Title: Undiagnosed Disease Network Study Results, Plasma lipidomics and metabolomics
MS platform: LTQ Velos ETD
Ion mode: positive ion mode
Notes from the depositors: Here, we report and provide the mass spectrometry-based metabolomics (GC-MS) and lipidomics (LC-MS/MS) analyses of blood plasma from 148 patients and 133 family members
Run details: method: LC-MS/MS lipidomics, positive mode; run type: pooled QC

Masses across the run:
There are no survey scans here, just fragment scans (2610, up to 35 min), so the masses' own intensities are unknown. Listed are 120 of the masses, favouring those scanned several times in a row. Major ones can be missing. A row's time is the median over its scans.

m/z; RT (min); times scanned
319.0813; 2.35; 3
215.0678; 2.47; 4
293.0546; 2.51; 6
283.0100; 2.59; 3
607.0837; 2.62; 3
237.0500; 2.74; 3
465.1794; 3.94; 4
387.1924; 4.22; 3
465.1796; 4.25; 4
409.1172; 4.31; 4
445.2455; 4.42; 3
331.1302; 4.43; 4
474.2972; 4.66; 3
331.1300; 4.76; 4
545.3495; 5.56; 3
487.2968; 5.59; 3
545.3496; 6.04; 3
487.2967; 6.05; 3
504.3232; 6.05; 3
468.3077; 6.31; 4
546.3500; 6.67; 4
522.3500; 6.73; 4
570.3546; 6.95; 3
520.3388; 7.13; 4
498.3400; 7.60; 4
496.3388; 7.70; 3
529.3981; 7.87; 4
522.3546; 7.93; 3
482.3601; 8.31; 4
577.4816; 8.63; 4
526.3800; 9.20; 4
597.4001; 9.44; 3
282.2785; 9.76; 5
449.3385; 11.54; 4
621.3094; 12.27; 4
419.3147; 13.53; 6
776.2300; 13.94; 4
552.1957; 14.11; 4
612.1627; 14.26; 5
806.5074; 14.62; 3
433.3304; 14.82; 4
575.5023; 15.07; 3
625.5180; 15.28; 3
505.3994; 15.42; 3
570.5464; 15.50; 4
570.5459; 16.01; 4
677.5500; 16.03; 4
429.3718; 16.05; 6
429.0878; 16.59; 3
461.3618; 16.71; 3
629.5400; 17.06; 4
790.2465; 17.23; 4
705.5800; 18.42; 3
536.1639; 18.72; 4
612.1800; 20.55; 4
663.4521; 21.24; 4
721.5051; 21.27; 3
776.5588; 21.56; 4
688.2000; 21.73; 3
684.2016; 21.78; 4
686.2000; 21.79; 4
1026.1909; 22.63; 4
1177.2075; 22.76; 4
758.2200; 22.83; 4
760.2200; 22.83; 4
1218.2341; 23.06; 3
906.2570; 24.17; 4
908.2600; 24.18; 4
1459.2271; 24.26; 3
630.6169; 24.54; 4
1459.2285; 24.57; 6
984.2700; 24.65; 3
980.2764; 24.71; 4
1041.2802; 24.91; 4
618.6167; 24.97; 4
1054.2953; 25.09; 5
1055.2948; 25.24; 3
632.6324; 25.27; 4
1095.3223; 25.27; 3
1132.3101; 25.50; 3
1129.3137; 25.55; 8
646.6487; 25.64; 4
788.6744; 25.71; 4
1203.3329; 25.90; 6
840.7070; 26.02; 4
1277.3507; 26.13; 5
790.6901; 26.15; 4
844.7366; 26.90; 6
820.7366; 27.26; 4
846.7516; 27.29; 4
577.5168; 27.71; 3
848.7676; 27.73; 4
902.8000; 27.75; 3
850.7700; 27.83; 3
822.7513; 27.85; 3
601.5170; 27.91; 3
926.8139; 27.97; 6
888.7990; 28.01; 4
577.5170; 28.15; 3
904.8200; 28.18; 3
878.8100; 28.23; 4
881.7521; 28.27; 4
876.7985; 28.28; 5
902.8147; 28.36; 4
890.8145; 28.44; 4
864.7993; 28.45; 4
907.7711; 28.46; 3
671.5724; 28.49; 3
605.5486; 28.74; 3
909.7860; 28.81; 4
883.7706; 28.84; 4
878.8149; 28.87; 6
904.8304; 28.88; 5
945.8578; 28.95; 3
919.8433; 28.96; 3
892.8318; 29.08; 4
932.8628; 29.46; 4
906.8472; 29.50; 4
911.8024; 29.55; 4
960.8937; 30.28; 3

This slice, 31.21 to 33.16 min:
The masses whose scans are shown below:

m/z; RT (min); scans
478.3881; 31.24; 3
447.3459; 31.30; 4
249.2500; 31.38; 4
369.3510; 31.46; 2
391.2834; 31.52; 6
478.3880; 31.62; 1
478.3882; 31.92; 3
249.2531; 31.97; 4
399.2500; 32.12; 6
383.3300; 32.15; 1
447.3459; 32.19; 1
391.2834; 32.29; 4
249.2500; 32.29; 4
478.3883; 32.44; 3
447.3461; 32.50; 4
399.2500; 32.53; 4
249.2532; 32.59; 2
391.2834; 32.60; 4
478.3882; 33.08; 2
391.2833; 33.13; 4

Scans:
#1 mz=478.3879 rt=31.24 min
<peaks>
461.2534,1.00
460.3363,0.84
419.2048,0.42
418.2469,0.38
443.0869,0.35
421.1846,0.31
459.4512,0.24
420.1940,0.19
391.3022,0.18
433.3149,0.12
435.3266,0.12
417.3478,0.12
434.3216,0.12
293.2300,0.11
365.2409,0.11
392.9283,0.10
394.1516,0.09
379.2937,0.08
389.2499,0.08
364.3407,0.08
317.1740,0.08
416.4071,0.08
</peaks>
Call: Best ion formula, uncertain: C29H52NO4+. This scan alone may not settle the call.

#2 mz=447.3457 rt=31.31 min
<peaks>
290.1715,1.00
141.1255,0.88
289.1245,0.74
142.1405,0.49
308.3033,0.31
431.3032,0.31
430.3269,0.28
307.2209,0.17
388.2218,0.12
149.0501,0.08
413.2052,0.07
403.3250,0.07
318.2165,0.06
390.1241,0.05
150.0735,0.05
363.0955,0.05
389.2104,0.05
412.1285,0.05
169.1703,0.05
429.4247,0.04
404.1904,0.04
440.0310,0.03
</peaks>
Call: Best ion formula, uncertain: C28H47O4+. Some main peaks are unassigned, so the spectrum may be mixed.

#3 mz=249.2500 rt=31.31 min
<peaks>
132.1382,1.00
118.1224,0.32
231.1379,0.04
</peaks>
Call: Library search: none. No confident formula.

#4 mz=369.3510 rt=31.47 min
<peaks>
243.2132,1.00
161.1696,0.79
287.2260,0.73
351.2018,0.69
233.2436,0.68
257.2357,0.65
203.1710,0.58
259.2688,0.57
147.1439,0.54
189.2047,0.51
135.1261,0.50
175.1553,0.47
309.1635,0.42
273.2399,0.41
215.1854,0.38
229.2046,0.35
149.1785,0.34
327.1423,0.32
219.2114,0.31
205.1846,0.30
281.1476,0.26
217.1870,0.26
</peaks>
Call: The ion is C27H45+. This scan alone may not settle the call. Some main peaks are unassigned, so the spectrum may be mixed.

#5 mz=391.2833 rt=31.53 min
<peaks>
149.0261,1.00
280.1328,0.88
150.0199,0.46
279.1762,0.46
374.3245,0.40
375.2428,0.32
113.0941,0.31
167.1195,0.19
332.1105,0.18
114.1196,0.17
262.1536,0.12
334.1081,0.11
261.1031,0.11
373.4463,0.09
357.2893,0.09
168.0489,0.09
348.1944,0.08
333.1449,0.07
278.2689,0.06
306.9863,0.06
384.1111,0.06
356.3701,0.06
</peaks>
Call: Best ion formula, uncertain: C24H39O4+. Some main peaks are unassigned, so the spectrum may be mixed.

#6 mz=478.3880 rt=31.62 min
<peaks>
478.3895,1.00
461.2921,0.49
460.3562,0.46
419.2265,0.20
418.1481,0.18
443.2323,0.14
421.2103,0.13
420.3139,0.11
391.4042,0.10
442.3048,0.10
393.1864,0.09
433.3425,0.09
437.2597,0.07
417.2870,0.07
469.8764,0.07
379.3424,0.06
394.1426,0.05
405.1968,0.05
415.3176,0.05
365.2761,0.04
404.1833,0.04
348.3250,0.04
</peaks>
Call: Best ion formula, uncertain: C29H52NO4+. This scan alone may not settle the call.

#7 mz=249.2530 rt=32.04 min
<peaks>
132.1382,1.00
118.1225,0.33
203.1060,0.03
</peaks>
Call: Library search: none. No confident formula. Fragments with one fitting formula: 132.1382 C7H18NO+, 118.1225 C6H16NO+.

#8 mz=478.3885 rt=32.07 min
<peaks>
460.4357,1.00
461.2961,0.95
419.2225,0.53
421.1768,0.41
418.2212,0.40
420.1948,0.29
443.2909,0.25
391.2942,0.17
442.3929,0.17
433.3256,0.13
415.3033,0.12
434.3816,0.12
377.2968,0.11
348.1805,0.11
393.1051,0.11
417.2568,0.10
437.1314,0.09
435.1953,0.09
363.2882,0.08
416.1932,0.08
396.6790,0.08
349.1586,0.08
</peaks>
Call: Best ion formula, uncertain: C29H52NO4+. This scan alone may not settle the call.

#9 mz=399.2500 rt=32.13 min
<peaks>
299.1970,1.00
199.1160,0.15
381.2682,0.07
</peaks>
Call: [M+H]+ of C18H39O7P, probably Tri(butoxyethyl)phosphate, CCCCOCCOP(=O)(OCCOCCCC)OCCOCCCC. Class: Organic phosphoric acids and derivatives. This scan alone may not settle the call.
Ranked candidates for C18H39O7P [M+H]+:
  Tri(butoxyethyl)phosphate, CCCCOCCOP(=O)(OCCOCCCC)OCCOCCCC (0.85)
  none of these (0.15)
Peak formulas, by exact mass:
  m/z 299.1970 C13H32O5P+

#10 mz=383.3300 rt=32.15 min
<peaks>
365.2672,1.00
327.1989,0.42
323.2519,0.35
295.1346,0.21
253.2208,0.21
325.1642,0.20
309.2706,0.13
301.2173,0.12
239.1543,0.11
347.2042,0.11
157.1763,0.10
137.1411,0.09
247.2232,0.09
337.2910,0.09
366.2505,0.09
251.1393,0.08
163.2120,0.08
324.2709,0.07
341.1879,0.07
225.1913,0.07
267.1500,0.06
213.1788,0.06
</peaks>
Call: Best ion formula, uncertain: C27H43O+. This scan alone may not settle the call.

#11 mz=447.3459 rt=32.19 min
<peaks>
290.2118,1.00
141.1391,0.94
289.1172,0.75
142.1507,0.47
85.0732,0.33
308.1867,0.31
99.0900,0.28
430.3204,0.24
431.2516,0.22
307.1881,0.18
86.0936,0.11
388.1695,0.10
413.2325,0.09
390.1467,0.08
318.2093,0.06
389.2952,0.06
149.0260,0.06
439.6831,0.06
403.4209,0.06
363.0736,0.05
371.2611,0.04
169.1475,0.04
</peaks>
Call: Best ion formula, uncertain: C28H47O4+. This scan alone may not settle the call. Some main peaks are unassigned, so the spectrum may be mixed.

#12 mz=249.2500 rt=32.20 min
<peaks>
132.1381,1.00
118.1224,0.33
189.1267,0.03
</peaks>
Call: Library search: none. No confident formula.

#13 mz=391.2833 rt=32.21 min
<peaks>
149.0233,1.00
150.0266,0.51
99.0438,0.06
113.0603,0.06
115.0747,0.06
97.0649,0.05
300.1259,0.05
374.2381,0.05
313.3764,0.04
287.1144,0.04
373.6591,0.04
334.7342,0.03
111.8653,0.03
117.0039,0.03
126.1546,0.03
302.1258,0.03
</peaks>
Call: Ion C24H39O4+, likely [M+H]+ of C24H38O4; structure open. Class: Benzene and substituted derivatives.
Ranked candidates for C24H38O4 [M+H]+:
  Dioctyl Phthalate, CCCCCCCCOC(=O)c1ccccc1C(=O)OCCCCCCCC (0.09)
  Diisooctyl phthalate, CC(C)CCCCCOC(=O)c1ccccc1C(=O)OCCCCCC(C)C (0.05)
  Di-n-2-propylpentylphthalate, CCCC(CCC)COC(=O)c1ccccc1C(=O)OCC(CCC)CCC (0.04)
  none of these (0.82)
Peak formulas, by exact mass:
  m/z 97.0649 C6H9O+
  m/z 99.0438 C5H7O2+
  m/z 113.0603 C6H9O2+
  m/z 115.0747 C6H11O2+
  m/z 149.0233 C8H5O3+

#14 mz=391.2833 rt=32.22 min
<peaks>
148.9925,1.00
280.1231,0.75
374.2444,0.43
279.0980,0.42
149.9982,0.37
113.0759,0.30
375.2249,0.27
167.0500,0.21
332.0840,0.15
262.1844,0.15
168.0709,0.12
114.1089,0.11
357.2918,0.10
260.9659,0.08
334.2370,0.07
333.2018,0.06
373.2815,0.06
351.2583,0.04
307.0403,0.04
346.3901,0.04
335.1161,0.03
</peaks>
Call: The ion is C24H39O4+. This scan alone may not settle the call. Some main peaks are unassigned, so the spectrum may be mixed.

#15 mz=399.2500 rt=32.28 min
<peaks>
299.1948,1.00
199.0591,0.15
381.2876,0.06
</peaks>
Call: The ion is C18H40O7P+. This scan alone may not settle the call. Some main peaks are unassigned, so the spectrum may be mixed.

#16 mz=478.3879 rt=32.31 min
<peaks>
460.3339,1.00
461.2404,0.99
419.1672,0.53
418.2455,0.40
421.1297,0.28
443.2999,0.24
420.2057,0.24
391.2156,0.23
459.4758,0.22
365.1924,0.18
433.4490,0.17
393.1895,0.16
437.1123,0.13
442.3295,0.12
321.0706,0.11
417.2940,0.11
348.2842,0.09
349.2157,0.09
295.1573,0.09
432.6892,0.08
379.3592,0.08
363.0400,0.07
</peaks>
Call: Best ion formula, uncertain: C29H52NO4+.

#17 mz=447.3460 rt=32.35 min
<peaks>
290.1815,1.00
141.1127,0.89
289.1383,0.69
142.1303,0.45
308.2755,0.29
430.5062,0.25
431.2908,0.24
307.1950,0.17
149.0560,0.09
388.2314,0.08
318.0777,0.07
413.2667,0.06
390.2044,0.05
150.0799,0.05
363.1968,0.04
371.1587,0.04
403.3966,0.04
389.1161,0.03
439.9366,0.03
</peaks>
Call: Best ion formula, uncertain: C28H47O4+. This scan alone may not settle the call. Some main peaks are unassigned, so the spectrum may be mixed.

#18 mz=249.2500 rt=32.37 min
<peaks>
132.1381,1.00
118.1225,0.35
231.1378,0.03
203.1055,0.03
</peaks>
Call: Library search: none. No confident formula.

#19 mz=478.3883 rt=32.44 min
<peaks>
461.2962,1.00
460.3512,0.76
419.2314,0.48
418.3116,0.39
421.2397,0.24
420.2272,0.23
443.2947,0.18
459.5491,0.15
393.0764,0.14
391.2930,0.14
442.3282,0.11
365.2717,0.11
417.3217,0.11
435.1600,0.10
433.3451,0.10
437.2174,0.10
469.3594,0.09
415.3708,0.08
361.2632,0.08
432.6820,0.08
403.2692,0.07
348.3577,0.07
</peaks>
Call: Best ion formula, uncertain: C29H52NO4+. This scan alone may not settle the call.

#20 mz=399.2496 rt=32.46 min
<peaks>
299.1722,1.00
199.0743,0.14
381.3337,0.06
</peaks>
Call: The ion is C18H40O7P+. This scan alone may not settle the call. Some main peaks are unassigned, so the spectrum may be mixed.

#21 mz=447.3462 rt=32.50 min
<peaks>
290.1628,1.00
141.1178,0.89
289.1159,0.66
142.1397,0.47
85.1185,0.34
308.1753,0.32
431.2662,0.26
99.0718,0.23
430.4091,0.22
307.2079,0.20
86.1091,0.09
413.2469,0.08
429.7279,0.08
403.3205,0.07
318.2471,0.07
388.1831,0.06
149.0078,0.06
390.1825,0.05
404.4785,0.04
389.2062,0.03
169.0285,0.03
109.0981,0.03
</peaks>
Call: Best ion formula, uncertain: C28H47O4+. This scan alone may not settle the call. Some main peaks are unassigned, so the spectrum may be mixed.

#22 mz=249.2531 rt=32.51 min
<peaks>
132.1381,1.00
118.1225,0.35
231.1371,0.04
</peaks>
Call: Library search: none. No confident formula. Fragments with one fitting formula: 132.1381 C7H18NO+, 118.1225 C6H16NO+.

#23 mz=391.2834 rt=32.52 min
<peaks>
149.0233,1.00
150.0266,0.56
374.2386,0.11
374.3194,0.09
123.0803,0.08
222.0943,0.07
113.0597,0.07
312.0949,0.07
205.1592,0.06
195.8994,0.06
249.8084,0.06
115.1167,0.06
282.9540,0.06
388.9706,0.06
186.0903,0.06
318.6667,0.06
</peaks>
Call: Ion C24H39O4+, likely [M+H]+ of C24H38O4; structure open. Class: Benzene and substituted derivatives.
Ranked candidates for C24H38O4 [M+H]+:
  Dioctyl Phthalate, CCCCCCCCOC(=O)c1ccccc1C(=O)OCCCCCCCC (0.07)
  Diisooctyl phthalate, CC(C)CCCCCOC(=O)c1ccccc1C(=O)OCCCCCC(C)C (0.06)
  Di-n-2-propylpentylphthalate, CCCC(CCC)COC(=O)c1ccccc1C(=O)OCC(CCC)CCC (0.05)
  none of these (0.82)
Peak formulas, by exact mass:
  m/z 113.0597 C6H9O2+
  m/z 123.0803 C8H11O+
  m/z 149.0233 C8H5O3+
  m/z 205.1592 C14H21O+

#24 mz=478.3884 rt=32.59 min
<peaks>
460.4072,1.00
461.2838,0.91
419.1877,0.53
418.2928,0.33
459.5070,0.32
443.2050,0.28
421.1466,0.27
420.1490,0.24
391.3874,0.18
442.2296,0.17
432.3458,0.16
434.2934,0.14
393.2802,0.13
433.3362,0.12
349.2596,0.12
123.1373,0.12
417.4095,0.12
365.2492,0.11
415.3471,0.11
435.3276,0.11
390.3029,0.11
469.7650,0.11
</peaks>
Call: Best ion formula, uncertain: C29H52NO4+.

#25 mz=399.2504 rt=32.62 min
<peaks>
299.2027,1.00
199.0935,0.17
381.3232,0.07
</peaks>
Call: The ion is C18H40O7P+. This scan alone may not settle the call. Some main peaks are unassigned, so the spectrum may be mixed.

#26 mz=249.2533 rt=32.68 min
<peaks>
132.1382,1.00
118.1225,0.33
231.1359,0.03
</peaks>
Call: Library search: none. No confident formula. Fragments with one fitting formula: 132.1382 C7H18NO+, 118.1225 C6H16NO+.

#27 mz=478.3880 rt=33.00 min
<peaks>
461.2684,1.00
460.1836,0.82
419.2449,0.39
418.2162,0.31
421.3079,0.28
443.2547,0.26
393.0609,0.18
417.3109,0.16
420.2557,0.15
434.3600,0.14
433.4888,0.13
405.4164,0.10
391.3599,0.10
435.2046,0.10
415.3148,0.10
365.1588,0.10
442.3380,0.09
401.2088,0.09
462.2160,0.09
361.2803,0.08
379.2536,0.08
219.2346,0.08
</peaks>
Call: Best ion formula, uncertain: C29H52NO4+.

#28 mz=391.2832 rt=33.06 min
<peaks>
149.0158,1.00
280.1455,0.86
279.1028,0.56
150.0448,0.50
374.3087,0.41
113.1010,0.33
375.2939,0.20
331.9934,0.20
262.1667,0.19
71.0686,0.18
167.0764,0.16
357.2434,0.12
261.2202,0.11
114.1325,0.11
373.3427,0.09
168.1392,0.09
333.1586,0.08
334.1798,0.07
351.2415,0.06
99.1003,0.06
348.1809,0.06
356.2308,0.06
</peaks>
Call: Best ion formula, uncertain: C24H39O4+. Some main peaks are unassigned, so the spectrum may be mixed.

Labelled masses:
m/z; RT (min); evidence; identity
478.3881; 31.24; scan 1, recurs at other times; tentatively C29H52NO4+ (perhaps background, or a peak's tail)
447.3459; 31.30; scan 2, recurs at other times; tentatively C28H47O4+ (the spectrum may be mixed) (perhaps background, or a peak's tail)
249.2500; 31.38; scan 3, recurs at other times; unknown (perhaps background, or a peak's tail)
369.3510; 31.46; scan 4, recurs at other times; probably C27H45+ (the spectrum may be mixed) (perhaps background, or a peak's tail)
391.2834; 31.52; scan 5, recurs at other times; tentatively C24H39O4+ (the spectrum may be mixed) (perhaps background, or a peak's tail)
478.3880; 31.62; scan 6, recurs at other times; tentatively C29H52NO4+ (perhaps background, or a peak's tail)
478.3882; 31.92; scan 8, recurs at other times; tentatively C29H52NO4+ (perhaps background, or a peak's tail)
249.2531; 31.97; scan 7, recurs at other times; unknown (perhaps background, or a peak's tail)
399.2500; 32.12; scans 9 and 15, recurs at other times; likely Tri(butoxyethyl)phosphate, C18H39O7P [M+H]+, usually a lab contaminant (perhaps background, or a peak's tail)
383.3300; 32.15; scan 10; tentatively C27H43O+
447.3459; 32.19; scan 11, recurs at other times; tentatively C28H47O4+ (the spectrum may be mixed) (perhaps background, or a peak's tail)
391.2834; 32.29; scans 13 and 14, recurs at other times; probably C24H38O4 [M+H]+ (perhaps background, or a peak's tail)
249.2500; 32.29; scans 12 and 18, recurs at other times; unknown (perhaps background, or a peak's tail)
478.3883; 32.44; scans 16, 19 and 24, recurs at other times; tentatively C29H52NO4+ (perhaps background, or a peak's tail)
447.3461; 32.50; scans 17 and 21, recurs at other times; tentatively C28H47O4+ (the spectrum may be mixed) (perhaps background, or a peak's tail)
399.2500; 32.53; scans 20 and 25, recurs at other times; probably C18H40O7P+ (the spectrum may be mixed) (perhaps background, or a peak's tail)
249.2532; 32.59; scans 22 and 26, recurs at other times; unknown (perhaps background, or a peak's tail)
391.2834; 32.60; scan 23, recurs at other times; probably C24H38O4 [M+H]+ (perhaps background, or a peak's tail)
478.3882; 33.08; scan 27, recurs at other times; tentatively C29H52NO4+ (perhaps background, or a peak's tail)
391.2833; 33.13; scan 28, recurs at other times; tentatively C24H39O4+ (the spectrum may be mixed) (perhaps background, or a peak's tail)